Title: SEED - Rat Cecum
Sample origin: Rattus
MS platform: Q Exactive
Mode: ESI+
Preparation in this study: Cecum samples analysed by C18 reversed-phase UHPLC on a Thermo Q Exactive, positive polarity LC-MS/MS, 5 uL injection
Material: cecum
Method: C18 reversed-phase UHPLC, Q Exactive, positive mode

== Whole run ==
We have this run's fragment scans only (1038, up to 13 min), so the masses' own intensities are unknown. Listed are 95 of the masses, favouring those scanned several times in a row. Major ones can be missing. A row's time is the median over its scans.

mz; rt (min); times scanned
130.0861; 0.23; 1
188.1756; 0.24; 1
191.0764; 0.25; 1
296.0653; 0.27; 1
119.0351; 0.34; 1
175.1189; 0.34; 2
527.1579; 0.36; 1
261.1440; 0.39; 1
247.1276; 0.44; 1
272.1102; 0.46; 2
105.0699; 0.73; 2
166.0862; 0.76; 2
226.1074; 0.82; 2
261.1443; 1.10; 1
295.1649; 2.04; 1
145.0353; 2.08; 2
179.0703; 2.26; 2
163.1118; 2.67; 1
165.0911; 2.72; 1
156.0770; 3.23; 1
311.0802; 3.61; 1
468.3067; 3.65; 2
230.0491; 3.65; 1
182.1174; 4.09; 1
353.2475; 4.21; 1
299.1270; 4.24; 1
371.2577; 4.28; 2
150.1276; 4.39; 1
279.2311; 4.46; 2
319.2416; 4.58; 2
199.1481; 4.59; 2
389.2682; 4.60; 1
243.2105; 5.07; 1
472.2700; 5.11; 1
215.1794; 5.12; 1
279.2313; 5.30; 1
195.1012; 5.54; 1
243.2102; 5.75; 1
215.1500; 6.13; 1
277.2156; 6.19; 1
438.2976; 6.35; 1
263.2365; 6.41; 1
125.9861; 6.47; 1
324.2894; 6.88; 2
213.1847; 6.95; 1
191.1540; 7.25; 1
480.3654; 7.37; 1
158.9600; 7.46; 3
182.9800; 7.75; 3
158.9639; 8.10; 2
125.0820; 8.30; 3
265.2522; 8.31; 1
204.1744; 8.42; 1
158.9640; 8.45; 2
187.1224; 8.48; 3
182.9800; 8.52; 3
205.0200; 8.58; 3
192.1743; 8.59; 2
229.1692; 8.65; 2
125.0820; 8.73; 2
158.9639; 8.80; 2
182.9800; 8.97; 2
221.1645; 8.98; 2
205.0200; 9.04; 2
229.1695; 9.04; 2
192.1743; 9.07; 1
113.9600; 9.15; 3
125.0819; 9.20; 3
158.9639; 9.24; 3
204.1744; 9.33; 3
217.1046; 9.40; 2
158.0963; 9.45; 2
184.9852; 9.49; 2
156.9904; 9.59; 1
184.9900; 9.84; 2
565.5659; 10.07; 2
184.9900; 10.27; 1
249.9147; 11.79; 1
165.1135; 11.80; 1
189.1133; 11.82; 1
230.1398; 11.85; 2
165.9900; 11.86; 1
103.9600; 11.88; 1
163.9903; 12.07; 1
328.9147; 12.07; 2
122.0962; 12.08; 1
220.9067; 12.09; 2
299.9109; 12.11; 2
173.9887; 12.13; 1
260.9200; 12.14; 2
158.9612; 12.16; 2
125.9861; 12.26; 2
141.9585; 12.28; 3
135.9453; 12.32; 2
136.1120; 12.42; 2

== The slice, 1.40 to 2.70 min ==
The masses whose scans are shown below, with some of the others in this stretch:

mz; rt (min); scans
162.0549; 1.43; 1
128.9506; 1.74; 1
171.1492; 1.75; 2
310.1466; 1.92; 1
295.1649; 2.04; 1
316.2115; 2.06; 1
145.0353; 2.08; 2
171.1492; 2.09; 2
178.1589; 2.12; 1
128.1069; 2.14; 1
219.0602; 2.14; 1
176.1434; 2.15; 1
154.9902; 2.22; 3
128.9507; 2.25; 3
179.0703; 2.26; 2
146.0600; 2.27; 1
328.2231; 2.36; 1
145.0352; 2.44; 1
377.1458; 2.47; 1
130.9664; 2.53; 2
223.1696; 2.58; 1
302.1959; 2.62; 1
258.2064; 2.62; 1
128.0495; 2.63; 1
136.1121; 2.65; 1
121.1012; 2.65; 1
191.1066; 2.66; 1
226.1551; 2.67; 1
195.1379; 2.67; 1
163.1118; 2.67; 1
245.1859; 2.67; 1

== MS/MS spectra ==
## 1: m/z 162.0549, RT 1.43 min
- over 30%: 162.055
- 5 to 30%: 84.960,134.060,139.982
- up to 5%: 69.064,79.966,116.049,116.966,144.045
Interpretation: Tentative composition C9H8NO2+.

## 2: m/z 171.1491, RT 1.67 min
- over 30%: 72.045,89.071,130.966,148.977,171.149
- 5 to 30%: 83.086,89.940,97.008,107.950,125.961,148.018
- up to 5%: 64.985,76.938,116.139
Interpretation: Tentative composition C9H19N2O+.

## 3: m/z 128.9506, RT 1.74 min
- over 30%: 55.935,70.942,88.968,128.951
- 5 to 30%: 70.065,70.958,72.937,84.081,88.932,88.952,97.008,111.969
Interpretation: Likely inorganic or metal-containing ion. (p = 0.80)

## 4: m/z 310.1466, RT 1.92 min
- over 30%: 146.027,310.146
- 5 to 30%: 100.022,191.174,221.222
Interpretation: Fragment formulas: 146.027 C5H8NO2S+, 100.022 C4H6NS+. Tentative composition C16H24NO3S+. (p = 0.73).
Possible structures for C16H23NO3S [M+H]+ (probability):
- CCC(C)(C)c1ccc(OCC2NC(C(=O)O)CS2)cc1 (6%)
- Cc1ccc(C(C)(C)C)c(OCC2NC(C(=O)O)CS2)c1 (4%)
- something else (90%)

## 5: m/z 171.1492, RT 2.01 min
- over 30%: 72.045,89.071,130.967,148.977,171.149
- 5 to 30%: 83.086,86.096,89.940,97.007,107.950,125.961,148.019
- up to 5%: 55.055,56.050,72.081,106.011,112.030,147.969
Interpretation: Tentative composition C9H19N2O+.

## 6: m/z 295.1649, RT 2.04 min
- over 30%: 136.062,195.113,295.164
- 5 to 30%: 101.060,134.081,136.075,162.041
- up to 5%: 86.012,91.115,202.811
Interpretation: Ion C15H23N2O4+, likely [M+H]+ of C15H22N2O4; structure open. This scan alone may not settle the call. (p = 0.81).
Possible structures for C15H22N2O4 [M+H]+ (probability):
- H-Tyr-Ile-OH, CCC(C)C(NC(=O)C(N)Cc1ccc(O)cc1)C(=O)O (10%)
- methyl 4-amino-N-(tert-butoxycarbonyl)phenylalaninate, COC(=O)C(Cc1ccc(N)cc1)NC(=O)OC(C)(C)C (3%)
- something else (87%)

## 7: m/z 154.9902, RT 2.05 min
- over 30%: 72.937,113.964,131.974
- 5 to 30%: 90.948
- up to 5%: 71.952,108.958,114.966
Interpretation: Likely inorganic or metal-containing ion. (p = 0.80)

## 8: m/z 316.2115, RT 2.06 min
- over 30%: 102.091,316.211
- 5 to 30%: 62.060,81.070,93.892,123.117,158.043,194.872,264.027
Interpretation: Ion C16H30NO5+, likely [M+H]+ of C16H29NO5; structure open. (p = 0.87).
Possible structures for C16H29NO5 [M+H]+ (probability):
- COC(=O)CCC(=O)OCCN1C(C)(C)CC(O)CC1(C)C (11%)
- CC1(C)CC(OC(=O)CCCC(=O)O)CC(C)(C)N1CCO (in silico) (3%)
- COC(=O)CCC(=O)OC1CC(C)(C)N(CCO)C(C)(C)C1 (in silico) (3%)
- something else (83%)

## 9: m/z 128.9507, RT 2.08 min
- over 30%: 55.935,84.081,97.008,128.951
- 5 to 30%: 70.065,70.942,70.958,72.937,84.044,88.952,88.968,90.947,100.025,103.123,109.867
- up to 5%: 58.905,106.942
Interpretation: Likely inorganic or metal-containing ion. (p = 0.80)

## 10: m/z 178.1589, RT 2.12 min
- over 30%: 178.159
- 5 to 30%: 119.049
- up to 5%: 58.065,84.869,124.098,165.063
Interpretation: Ion C12H20N+, likely [M+H]+ of C12H19N; structure open.

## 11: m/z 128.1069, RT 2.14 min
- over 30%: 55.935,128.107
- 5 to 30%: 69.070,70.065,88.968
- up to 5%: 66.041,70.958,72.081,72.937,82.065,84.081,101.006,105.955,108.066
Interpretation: Assigned ions: 72.081 C4H10N+, 70.065 C4H8N+, 69.070 C5H9+. Tentative composition C7H14NO+.

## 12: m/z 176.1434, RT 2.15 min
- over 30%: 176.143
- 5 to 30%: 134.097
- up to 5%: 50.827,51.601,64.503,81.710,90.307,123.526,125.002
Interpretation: Ion formula C12H18N+; adduct and structure open. This scan alone may not settle the call.

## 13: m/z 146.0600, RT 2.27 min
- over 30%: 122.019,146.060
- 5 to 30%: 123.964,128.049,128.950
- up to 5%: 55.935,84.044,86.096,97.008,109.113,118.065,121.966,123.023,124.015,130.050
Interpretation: Ion formula C9H8NO+; adduct and structure open.

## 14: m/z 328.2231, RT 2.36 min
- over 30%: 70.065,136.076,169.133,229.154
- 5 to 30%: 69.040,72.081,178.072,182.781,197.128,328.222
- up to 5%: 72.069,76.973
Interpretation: [M+H]+ of C16H29N3O4; a weak lead is Diprotin B, CC(C)CC(NC(=O)C1CCCN1C(=O)C(N)C(C)C)C(=O)O or something close to it. (p = 0.52). Likely class: Carboxylic acids and derivatives.
Possible structures for C16H29N3O4 [M+H]+ (probability):
- Diprotin B, CC(C)CC(NC(=O)C1CCCN1C(=O)C(N)C(C)C)C(=O)O (30%)
- CCC(C)C(NC(=O)C1CCCN1C(=O)C(N)C(C)C)C(=O)O (11%)
- something else (59%)

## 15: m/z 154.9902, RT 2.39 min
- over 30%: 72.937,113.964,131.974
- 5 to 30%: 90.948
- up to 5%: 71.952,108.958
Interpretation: Likely inorganic or metal-containing ion. (p = 0.80)

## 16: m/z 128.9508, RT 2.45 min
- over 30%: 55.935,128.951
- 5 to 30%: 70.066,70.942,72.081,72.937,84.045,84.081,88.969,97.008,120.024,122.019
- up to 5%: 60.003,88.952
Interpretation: Likely inorganic or metal-containing ion. (p = 0.80)

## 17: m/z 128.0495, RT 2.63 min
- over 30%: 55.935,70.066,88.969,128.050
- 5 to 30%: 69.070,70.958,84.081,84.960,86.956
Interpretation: Tentative composition C9H6N+. This ion alone may not settle the call. Much of the strong signal is not assigned to this ion.

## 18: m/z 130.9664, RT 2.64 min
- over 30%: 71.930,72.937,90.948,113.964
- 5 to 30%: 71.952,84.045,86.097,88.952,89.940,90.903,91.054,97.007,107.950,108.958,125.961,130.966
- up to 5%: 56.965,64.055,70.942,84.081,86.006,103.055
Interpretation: Likely inorganic or metal-containing ion. (p = 0.80)

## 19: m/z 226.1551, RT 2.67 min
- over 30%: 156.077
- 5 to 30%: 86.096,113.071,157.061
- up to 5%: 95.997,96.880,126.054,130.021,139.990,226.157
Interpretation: Ion C11H20N3O2+, likely [M+H]+ of C11H19N3O2; structure open. This scan alone may not settle the call. (p = 0.91).
Possible structures for C11H19N3O2 [M+H]+ (probability):
- CCCC(C)C1(CC)C(=N)NC(O)=NC1=O (34%)
- something else (66%)

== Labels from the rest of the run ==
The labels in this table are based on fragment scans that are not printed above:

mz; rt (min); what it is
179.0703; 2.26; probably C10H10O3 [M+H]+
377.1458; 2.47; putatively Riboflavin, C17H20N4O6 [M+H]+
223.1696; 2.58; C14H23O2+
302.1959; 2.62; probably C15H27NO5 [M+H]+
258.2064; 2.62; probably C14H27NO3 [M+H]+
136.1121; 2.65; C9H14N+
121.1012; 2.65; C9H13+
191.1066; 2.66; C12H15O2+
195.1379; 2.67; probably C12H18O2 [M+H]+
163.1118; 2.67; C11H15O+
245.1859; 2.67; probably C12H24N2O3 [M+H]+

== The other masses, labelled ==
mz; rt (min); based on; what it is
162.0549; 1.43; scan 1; tentatively C9H8NO2+
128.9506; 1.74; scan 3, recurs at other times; probably an inorganic or metal-containing ion (perhaps background, or a peak's tail)
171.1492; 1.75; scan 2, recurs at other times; tentatively C9H19N2O+ (perhaps background, or a peak's tail)
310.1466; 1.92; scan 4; tentatively C16H24NO3S+
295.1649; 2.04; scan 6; probably C15H22N2O4 [M+H]+
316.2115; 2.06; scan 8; probably C16H29NO5 [M+H]+
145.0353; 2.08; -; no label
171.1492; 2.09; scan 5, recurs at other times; tentatively C9H19N2O+ (perhaps background, or a peak's tail)
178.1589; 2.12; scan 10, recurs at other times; probably C12H19N [M+H]+ (perhaps background, or a peak's tail)
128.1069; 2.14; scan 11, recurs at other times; tentatively C7H14NO+ (perhaps background, or a peak's tail)
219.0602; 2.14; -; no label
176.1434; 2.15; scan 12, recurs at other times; probably C12H18N+ (perhaps background, or a peak's tail)
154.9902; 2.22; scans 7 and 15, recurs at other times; probably an inorganic or metal-containing ion (perhaps background, or a peak's tail)
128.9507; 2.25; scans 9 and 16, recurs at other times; probably an inorganic or metal-containing ion (perhaps background, or a peak's tail)
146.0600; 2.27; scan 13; probably C9H8NO+
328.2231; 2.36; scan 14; tentatively Diprotin B or an isomer, C16H29N3O4 [M+H]+
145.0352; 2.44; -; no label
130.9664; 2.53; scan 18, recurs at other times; probably an inorganic or metal-containing ion (perhaps background, or a peak's tail)
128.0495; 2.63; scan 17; tentatively C9H6N+ (the spectrum may be mixed)
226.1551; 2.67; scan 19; probably C11H19N3O2 [M+H]+